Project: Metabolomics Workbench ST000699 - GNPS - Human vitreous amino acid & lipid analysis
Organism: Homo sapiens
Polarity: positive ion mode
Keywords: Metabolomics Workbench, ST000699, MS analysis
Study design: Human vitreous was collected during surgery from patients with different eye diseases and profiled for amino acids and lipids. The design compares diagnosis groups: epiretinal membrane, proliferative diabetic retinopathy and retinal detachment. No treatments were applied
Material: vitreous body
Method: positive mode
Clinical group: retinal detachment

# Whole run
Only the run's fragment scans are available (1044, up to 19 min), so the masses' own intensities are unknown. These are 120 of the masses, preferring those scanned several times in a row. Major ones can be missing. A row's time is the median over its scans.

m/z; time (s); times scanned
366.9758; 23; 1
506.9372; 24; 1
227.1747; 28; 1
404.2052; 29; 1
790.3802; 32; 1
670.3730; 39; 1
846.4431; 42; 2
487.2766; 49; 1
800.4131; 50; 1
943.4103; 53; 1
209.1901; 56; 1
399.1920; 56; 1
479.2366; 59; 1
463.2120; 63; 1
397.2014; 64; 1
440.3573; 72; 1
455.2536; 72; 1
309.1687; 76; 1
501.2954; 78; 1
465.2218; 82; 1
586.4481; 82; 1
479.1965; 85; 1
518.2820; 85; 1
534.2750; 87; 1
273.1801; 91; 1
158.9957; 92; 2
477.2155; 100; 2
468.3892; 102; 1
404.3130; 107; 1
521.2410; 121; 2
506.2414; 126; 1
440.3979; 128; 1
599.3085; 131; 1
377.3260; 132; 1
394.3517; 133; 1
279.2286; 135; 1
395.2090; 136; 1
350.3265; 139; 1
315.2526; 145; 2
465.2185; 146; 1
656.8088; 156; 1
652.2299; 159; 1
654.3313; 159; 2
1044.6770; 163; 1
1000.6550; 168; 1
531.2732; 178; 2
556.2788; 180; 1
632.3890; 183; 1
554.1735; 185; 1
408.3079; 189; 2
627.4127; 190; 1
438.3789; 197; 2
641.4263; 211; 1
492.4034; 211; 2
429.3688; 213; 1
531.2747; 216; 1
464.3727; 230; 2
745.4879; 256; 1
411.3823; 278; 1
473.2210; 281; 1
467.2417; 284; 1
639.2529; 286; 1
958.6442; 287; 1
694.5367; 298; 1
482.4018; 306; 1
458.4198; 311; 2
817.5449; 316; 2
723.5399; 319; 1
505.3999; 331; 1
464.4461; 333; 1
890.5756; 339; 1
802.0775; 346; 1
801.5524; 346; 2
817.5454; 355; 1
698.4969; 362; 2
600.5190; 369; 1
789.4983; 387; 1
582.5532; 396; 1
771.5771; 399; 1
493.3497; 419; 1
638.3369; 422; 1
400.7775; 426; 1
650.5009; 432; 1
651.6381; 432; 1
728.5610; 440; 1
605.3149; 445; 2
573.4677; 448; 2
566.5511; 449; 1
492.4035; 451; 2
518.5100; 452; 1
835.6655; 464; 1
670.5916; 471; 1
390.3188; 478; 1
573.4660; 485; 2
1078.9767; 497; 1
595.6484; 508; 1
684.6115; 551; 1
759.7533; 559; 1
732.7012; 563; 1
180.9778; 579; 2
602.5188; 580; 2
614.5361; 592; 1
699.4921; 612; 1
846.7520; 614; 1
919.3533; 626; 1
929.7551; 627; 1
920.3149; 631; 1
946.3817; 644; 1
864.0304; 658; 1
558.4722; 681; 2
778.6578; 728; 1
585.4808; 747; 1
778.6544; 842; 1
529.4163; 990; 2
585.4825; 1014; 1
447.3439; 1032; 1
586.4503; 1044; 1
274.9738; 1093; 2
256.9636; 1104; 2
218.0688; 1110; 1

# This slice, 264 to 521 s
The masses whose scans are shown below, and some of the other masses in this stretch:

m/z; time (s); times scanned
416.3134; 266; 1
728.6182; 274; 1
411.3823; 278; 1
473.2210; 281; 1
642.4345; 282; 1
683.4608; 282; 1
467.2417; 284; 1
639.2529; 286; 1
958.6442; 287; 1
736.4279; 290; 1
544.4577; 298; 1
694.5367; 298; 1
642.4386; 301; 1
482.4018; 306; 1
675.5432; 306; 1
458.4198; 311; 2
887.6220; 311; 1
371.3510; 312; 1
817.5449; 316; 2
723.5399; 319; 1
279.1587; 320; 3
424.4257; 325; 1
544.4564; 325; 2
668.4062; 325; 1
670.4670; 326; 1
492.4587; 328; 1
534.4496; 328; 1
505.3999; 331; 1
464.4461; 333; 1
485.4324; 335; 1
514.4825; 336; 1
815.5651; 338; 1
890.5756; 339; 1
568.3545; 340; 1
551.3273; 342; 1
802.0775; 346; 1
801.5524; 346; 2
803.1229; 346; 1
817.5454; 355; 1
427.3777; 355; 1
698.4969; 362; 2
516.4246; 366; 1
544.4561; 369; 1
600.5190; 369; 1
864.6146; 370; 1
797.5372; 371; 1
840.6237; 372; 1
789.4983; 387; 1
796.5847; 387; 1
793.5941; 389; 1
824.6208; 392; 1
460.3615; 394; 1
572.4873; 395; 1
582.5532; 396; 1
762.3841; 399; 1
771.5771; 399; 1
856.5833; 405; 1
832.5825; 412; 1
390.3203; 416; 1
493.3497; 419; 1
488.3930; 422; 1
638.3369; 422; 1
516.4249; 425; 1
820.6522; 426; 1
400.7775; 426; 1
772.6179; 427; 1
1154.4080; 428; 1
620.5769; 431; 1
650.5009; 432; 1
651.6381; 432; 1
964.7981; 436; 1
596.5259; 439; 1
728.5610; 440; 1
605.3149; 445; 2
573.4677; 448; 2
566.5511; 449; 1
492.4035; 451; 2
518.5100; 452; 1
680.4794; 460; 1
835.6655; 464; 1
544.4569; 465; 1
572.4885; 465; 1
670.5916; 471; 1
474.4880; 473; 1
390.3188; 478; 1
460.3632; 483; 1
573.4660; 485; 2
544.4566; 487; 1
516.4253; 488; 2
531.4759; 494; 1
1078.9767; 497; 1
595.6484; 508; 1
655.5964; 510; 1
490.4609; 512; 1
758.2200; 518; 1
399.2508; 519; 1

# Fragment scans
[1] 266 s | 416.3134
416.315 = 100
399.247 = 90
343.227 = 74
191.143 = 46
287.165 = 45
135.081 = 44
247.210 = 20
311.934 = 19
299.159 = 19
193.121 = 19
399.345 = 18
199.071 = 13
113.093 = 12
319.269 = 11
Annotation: C26H42NO3+; most likely C26H38O3 as [M+NH4]+. No structure assigned. This scan alone may not settle the call. Estimated probability 0.75.
Peaks: m/z 135.081 C9H11O+ | m/z 191.143 C13H19O+ | m/z 193.121 C12H17O2+ | m/z 287.165 C18H23O3+ (loss of C8H19N) | m/z 343.227 C22H31O3+ (loss of C4H11N) | m/z 416.315 C26H42NO3+ precursor

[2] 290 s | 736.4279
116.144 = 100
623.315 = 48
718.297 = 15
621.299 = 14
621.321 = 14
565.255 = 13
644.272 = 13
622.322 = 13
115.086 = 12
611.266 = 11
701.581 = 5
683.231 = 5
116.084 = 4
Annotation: Fragments with one fitting formula: 116.144 C7H18N+, 115.086 C5H11N2O+. No formula scored well. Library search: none.

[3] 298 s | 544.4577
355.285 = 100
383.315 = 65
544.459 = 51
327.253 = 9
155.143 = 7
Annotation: C31H62NO6+; most likely C31H58O6 as [M+NH4]+. No structure assigned. Estimated probability 0.99. Class: Glycerolipids.
Peaks: m/z 155.143 C10H19O+ | m/z 327.253 C19H35O4+ | m/z 355.285 C21H39O4+ (loss of C10H23NO2) | m/z 383.315 C23H43O4+ (loss of C8H19NO2) | m/z 544.459 C31H62NO6+ precursor

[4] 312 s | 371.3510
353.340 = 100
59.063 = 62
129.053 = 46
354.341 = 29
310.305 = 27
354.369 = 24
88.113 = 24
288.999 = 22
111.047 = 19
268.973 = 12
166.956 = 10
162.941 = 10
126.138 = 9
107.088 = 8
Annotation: Precursor loses H2O to 353.340. Fragments with one fitting formula: 88.113 C5H14N+. No formula scored well. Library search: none.

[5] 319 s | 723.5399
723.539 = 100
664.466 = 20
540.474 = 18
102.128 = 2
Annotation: Probably SM 34:2;O2, C39H77N2O6P, as [M+Na]+. Estimated probability 0.88.
Peaks: m/z 102.128 C6H16N+ | m/z 664.466 C36H68NNaO6P+ (loss of C3H9N) | m/z 723.539 C39H77N2NaO6P+ precursor

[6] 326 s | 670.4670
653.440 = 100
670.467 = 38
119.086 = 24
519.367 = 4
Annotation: C40H64NO7+; most likely C40H60O7 as [M+NH4]+. No structure assigned. Estimated probability 0.79.
Peaks: m/z 119.086 C9H11+ | m/z 519.367 C31H51O6+ (loss of C9H13NO) | m/z 653.440 C40H61O7+ (loss of NH3) | m/z 670.467 C40H64NO7+ precursor

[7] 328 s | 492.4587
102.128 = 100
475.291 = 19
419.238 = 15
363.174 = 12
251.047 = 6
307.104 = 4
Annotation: Fragments with one fitting formula: 102.128 C6H16N+. Ranked ion formulas (unconfirmed): C35H58N+ 0.14. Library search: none.

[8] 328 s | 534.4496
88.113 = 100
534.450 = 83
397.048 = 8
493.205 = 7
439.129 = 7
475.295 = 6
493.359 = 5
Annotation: Fragments with one fitting formula: 88.113 C5H14N+. Ranked ion formulas (unconfirmed): C33H60NO4+ 0.11. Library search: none.

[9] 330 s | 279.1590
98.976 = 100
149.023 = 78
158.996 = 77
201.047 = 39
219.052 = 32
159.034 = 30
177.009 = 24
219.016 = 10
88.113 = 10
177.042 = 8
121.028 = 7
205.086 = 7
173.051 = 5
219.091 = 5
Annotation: Likely calcium adduct ion: CaC10H27N2O4+. Estimated probability 0.73.

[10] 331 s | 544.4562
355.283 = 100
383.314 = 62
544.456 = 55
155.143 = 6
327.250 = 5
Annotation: C31H62NO6+; most likely C31H58O6 as [M+NH4]+. No structure assigned. Estimated probability 0.99. Class: Glycerolipids.
Peaks: m/z 155.143 C10H19O+ | m/z 355.283 C21H39O4+ (loss of C10H23NO2) | m/z 383.314 C23H43O4+ (loss of C8H19NO2) | m/z 544.456 C31H62NO6+ precursor

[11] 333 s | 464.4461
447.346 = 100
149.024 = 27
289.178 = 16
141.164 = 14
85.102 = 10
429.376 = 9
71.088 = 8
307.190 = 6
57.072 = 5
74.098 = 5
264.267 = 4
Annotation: Ion formula C30H58NO2+; adduct and structure open. Another ion of the same compound would help confirm this. Much of the strong signal is not assigned to this ion.

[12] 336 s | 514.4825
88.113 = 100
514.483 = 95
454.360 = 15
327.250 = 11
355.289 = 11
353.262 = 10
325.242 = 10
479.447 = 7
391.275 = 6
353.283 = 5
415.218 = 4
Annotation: Tentative composition C31H64NO4+. This spectrum alone may not be enough to confirm it. Estimated probability 0.57.
Peaks: m/z 479.447 C31H59O3+ (loss of H2O + NH3) | m/z 514.483 C31H64NO4+ precursor

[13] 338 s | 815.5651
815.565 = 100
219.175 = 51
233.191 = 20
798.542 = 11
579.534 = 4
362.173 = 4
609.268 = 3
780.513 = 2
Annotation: Tentative composition C49H75N4O6+. Estimated probability 0.59.
Peaks: m/z 219.175 C15H23O+ | m/z 233.191 C16H25O+ | m/z 798.542 C49H72N3O6+ (loss of NH3) | m/z 815.565 C49H75N4O6+ precursor

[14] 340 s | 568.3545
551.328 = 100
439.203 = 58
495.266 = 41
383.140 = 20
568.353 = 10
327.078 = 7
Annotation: C34H51NO4P+; most likely C34H47O4P as [M+NH4]+. No structure assigned. Estimated probability 0.90.
Structure candidates for C34H47O4P [M+NH4]+, most likely first: bis(2,4-ditert-butylphenyl) phenyl phosphate, CC(C)(C)c1ccc(OP(=O)(Oc2ccccc2)Oc2ccc(C(C)(C)C)cc2C(C)(C)C)c(C(C)(C)C)c1 (0.22) | CC(C)(C)c1ccc(OP(=O)(Oc2ccc(C(C)(C)C)cc2)Oc2ccc(C(C)(C)C)cc2C(C)(C)C)cc1 (in silico) (0.12) | something else (0.66)
Peaks: m/z 327.078 C18H16O4P+ | m/z 383.140 C22H24O4P+ (loss of C12H27N) | m/z 439.203 C26H32O4P+ (loss of C8H19N) | m/z 495.266 C30H40O4P+ (loss of C4H11N) | m/z 551.328 C34H48O4P+ (loss of NH3) | m/z 568.353 C34H51NO4P+ precursor

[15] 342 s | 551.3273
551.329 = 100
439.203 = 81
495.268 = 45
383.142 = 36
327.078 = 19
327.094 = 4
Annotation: Elutes with scan 14, and together they fit one molecule, C34H47O4P, as [M+NH4]+ there and [M+H]+ here. [M+H]+ of C34H47O4P; best candidate, uncertain: bis(2,4-ditert-butylphenyl) phenyl phosphate, CC(C)(C)c1ccc(OP(=O)(Oc2ccccc2)Oc2ccc(C(C)(C)C)cc2C(C)(C)C)c(C(C)(C)C)c1. Estimated probability 0.55. Class: Organic phosphoric acids and derivatives.
Structure candidates for C34H47O4P [M+H]+, most likely first: bis(2,4-ditert-butylphenyl) phenyl phosphate, CC(C)(C)c1ccc(OP(=O)(Oc2ccccc2)Oc2ccc(C(C)(C)C)cc2C(C)(C)C)c(C(C)(C)C)c1 (0.55) | something else (0.45)
Peaks: m/z 327.078 C18H16O4P+ | m/z 383.142 C22H24O4P+ (loss of C12H24) | m/z 439.203 C26H32O4P+ (loss of C8H16) | m/z 495.268 C30H40O4P+ (loss of C4H8) | m/z 551.329 C34H48O4P+ precursor

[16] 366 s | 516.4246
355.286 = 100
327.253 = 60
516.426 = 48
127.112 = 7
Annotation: C29H58NO6+; most likely C29H54O6 as [M+NH4]+. No structure assigned. Estimated probability 0.99. Class: Glycerolipids.
Peaks: m/z 127.112 C8H15O+ | m/z 327.253 C19H35O4+ (loss of C10H23NO2) | m/z 355.286 C21H39O4+ (loss of C8H19NO2) | m/z 516.426 C29H58NO6+ precursor

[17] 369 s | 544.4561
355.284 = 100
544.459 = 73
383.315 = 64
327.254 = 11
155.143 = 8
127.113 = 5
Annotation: C31H62NO6+; most likely C31H58O6 as [M+NH4]+. No structure assigned. Estimated probability 0.99. Class: Glycerolipids.
Peaks: m/z 127.113 C8H15O+ | m/z 155.143 C10H19O+ | m/z 327.254 C19H35O4+ | m/z 355.284 C21H39O4+ (loss of C10H23NO2) | m/z 383.315 C23H43O4+ (loss of C8H19NO2) | m/z 544.459 C31H62NO6+ precursor

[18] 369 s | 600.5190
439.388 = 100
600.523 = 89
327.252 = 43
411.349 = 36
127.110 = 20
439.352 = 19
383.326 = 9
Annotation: Ion formula C35H70NO6+; adduct and structure open.

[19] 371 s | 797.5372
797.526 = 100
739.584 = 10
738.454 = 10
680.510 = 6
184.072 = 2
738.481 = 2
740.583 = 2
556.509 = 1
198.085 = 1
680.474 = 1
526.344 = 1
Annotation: Tentative composition C46H79NaO7P+. Another ion of the same compound would help confirm this.

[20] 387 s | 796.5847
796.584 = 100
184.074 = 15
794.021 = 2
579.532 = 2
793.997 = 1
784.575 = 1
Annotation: Tentative composition C45H83NO8P+. Estimated probability 0.84. Class: Glycerophospholipids.
Peaks: m/z 184.074 C5H15NO4P+ | m/z 796.584 C45H83NO8P+ precursor

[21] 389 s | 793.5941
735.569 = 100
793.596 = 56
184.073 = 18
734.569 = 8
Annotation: A weak lead: PC O-38:6, C46H82NO7P, [M+H]+. What was isolated is the M+1 isotope of that ion. Estimated probability 0.65.

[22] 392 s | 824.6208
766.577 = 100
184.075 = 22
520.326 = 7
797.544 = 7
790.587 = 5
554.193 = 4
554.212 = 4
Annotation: Tentative composition C47H87NO8P+.
Peaks: m/z 766.577 C44H81NO7P+ (loss of C3H6O)

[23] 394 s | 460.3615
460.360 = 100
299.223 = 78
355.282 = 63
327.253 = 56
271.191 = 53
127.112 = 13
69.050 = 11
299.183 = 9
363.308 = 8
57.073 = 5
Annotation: C25H50NO6+; most likely C25H46O6 as [M+NH4]+. No structure assigned. Estimated probability 0.99. Class: Glycerolipids.
Peaks: m/z 127.112 C8H15O+ | m/z 271.191 C15H27O4+ (loss of C10H23NO2) | m/z 299.223 C17H31O4+ (loss of C8H19NO2) | m/z 327.253 C19H35O4+ (loss of C6H15NO2) | m/z 355.282 C21H39O4+ (loss of C4H11NO2) | m/z 363.308 C20H43O5+ (loss of C5H7NO) | m/z 460.360 C25H50NO6+ precursor

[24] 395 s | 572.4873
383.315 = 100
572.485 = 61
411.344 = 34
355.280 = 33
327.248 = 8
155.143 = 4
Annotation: Lipid: TG 30:0 (C33H62O6, [M+NH4]+).
Peaks: m/z 155.143 C10H19O+ | m/z 383.315 C23H43O4+ (loss of C10H23NO2) | m/z 411.344 C25H47O4+ (loss of C8H19NO2) | m/z 572.485 C33H66NO6+ precursor

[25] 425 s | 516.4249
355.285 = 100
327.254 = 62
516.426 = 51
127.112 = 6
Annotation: C29H58NO6+; most likely C29H54O6 as [M+NH4]+. No structure assigned. Estimated probability 0.99. Class: Glycerolipids.
Peaks: m/z 127.112 C8H15O+ | m/z 327.254 C19H35O4+ (loss of C10H23NO2) | m/z 355.285 C21H39O4+ (loss of C8H19NO2) | m/z 516.426 C29H58NO6+ precursor

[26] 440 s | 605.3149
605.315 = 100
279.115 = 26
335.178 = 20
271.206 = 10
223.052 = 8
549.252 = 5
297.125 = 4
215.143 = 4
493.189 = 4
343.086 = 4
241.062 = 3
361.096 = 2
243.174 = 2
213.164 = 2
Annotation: Level 3: C33H50O6P2 | [M+H]+ | Bis (2,4-di-tert-butylphenyl) pentaerythritol diphosphite or isomer | CC(C)(C)c1ccc(OP2OCC3(CO2)COP(Oc2ccc(C(C)(C)C)cc2C(C)(C)C)OC3)c(C(C)(C)C)c1.
Peaks: m/z 213.164 C16H21+ | m/z 215.143 C15H19O+ | m/z 223.052 C11H12O3P+ | m/z 243.174 C17H23O+ | m/z 271.206 C19H27O+ | m/z 605.315 C33H51O6P2+ precursor

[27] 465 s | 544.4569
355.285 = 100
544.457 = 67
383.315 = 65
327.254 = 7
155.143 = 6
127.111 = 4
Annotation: C31H62NO6+; most likely C31H58O6 as [M+NH4]+. No structure assigned. Estimated probability 0.99. Class: Glycerolipids.
Peaks: m/z 127.111 C8H15O+ | m/z 155.143 C10H19O+ | m/z 327.254 C19H35O4+ | m/z 355.285 C21H39O4+ (loss of C10H23NO2) | m/z 383.315 C23H43O4+ (loss of C8H19NO2) | m/z 544.457 C31H62NO6+ precursor

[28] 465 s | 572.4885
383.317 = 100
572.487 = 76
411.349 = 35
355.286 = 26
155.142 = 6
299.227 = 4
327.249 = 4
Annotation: triacylglycerol; TG 30:0; C33H62O6; [M+NH4]+. Sum composition; the individual chains are not resolved.
Peaks: m/z 355.286 C21H39O4+ | m/z 383.317 C23H43O4+ (loss of C10H23NO2) | m/z 411.349 C25H47O4+ (loss of C8H19NO2) | m/z 572.487 C33H66NO6+ precursor

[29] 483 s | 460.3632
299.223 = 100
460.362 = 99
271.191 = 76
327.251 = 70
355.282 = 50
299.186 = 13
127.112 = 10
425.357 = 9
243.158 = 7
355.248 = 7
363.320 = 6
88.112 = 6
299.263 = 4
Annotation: C25H50NO6+; most likely C25H46O6 as [M+NH4]+. No structure assigned. Estimated probability 0.98. Class: Glycerolipids.
Peaks: m/z 127.112 C8H15O+ | m/z 243.158 C13H23O4+ | m/z 271.191 C15H27O4+ (loss of C10H23NO2) | m/z 299.223 C17H31O4+ (loss of C8H19NO2) | m/z 327.251 C19H35O4+ (loss of C6H15NO2) | m/z 355.282 C21H39O4+ (loss of C4H11NO2) | m/z 460.362 C25H50NO6+ precursor

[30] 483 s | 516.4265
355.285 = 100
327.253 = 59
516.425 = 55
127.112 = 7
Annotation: C29H58NO6+; most likely C29H54O6 as [M+NH4]+. No structure assigned. Estimated probability 0.99. Class: Glycerolipids.
Peaks: m/z 127.112 C8H15O+ | m/z 327.253 C19H35O4+ (loss of C10H23NO2) | m/z 355.285 C21H39O4+ (loss of C8H19NO2) | m/z 516.425 C29H58NO6+ precursor

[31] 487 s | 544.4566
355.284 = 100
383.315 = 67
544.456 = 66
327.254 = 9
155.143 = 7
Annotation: C31H62NO6+; most likely C31H58O6 as [M+NH4]+. No structure assigned. Estimated probability 0.99. Class: Glycerolipids.
Peaks: m/z 155.143 C10H19O+ | m/z 327.254 C19H35O4+ | m/z 355.284 C21H39O4+ (loss of C10H23NO2) | m/z 383.315 C23H43O4+ (loss of C8H19NO2) | m/z 544.456 C31H62NO6+ precursor

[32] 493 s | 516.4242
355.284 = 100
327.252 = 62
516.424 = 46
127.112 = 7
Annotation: C29H58NO6+; most likely C29H54O6 as [M+NH4]+. No structure assigned. Estimated probability 0.99. Class: Glycerolipids.
Peaks: m/z 127.112 C8H15O+ | m/z 327.252 C19H35O4+ (loss of C10H23NO2) | m/z 355.284 C21H39O4+ (loss of C8H19NO2) | m/z 516.424 C29H58NO6+ precursor

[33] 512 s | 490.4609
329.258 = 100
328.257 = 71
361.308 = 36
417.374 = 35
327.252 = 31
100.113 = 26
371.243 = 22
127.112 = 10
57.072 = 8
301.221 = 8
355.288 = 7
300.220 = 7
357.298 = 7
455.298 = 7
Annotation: Fragments with one fitting formula: 100.113 C6H14N+. No formula scored well. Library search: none.

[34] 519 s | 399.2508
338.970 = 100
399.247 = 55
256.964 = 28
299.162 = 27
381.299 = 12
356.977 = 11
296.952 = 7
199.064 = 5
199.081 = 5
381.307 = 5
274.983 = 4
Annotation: Tentative composition C18H40O7P+. Much of the strong signal is not assigned to this ion.

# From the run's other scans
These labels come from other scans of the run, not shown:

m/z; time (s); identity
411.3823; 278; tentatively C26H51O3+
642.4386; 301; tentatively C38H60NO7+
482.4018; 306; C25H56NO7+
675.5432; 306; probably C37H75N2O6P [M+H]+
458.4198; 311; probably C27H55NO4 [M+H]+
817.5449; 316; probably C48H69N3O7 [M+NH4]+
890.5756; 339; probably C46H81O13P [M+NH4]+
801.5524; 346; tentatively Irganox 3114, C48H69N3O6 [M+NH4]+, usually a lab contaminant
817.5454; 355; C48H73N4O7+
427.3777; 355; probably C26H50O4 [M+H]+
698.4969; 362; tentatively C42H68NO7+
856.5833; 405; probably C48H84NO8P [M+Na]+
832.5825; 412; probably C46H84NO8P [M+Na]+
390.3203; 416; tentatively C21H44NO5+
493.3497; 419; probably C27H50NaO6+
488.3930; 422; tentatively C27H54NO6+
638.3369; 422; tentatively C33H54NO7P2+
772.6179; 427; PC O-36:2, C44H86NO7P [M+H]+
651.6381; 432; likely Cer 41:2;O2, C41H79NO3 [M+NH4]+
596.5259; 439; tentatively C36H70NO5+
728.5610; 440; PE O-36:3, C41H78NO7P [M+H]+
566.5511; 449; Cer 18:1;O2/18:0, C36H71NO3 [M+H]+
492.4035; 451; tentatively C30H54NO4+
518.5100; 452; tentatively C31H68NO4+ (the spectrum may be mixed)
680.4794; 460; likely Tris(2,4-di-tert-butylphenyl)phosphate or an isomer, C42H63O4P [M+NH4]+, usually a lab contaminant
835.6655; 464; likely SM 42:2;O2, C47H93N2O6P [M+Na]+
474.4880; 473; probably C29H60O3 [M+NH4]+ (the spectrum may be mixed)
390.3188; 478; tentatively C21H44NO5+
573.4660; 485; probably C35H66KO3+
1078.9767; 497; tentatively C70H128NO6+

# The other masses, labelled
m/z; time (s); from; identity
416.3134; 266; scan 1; probably C26H38O3 [M+NH4]+
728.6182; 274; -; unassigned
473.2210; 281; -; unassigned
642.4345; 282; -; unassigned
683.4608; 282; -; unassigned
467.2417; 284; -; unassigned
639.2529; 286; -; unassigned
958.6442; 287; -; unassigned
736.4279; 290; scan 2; unassigned
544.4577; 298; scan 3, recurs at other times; probably C31H58O6 [M+NH4]+ (perhaps background, or a peak's tail)
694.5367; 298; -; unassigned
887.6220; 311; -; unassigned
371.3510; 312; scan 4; unassigned
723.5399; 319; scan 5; likely SM 34:2;O2, C39H77N2O6P [M+Na]+
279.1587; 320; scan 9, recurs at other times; probably a calcium adduct ion (perhaps background, or a peak's tail)
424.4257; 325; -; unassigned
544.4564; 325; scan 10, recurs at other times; probably C31H58O6 [M+NH4]+ (perhaps background, or a peak's tail)
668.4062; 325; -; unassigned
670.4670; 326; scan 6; probably C40H60O7 [M+NH4]+
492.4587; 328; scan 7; unassigned
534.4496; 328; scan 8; unassigned
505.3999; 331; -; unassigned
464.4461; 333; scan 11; probably C30H58NO2+ (the spectrum may be mixed)
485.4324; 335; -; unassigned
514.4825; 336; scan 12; tentatively C31H64NO4+
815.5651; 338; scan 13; tentatively C49H75N4O6+
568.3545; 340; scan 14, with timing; probably [M+NH4]+ of the molecule that gives 551.3273 (tentatively bis(2,4-ditert-butylphenyl) phenyl phosphate), usually a lab contaminant
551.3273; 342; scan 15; tentatively bis(2,4-ditert-butylphenyl) phenyl phosphate, C34H47O4P [M+H]+, usually a lab contaminant
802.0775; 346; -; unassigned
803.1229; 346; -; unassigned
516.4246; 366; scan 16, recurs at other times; probably C29H54O6 [M+NH4]+ (perhaps background, or a peak's tail)
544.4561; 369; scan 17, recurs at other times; probably C31H58O6 [M+NH4]+ (perhaps background, or a peak's tail)
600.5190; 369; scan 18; probably C35H70NO6+
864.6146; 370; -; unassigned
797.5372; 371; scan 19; tentatively C46H79NaO7P+
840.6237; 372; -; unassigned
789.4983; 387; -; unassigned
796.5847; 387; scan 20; tentatively C45H83NO8P+
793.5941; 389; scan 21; perhaps an isotope peak of C46H83NO7P+
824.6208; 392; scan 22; tentatively C47H87NO8P+
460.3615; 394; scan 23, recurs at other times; probably C25H46O6 [M+NH4]+ (perhaps background, or a peak's tail)
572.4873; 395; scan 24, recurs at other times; TG 30:0, C33H62O6 [M+NH4]+ (perhaps background, or a peak's tail)
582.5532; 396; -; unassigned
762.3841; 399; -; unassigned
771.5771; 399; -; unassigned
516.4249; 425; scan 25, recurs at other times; probably C29H54O6 [M+NH4]+ (perhaps background, or a peak's tail)
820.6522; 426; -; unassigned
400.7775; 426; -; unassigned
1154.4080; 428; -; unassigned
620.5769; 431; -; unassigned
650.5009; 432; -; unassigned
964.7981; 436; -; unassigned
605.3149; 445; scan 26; tentatively Bis (2,4-di-tert-butylphenyl) pentaerythritol diphosphite or an isomer, C33H50O6P2 [M+H]+, usually a lab contaminant
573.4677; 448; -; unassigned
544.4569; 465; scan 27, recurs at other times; probably C31H58O6 [M+NH4]+ (perhaps background, or a peak's tail)
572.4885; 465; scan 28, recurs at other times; TG 30:0, C33H62O6 [M+NH4]+ (perhaps background, or a peak's tail)
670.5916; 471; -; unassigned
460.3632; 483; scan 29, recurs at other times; probably C25H46O6 [M+NH4]+ (perhaps background, or a peak's tail)
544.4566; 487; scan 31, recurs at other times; probably C31H58O6 [M+NH4]+ (perhaps background, or a peak's tail)
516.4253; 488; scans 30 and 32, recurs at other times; probably C29H54O6 [M+NH4]+ (perhaps background, or a peak's tail)
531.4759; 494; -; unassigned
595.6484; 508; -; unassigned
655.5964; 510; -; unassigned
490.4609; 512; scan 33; unassigned
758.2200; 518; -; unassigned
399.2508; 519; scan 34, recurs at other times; tentatively C18H40O7P+ (the spectrum may be mixed) (perhaps background, or a peak's tail)

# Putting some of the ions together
- At 342 s, 2 masses probably come from one molecule, tentatively bis(2,4-ditert-butylphenyl) phenyl phosphate (C34H47O4P), usually a lab contaminant: 551.3273 [M+H]+ and 568.3545 [M+NH4]+.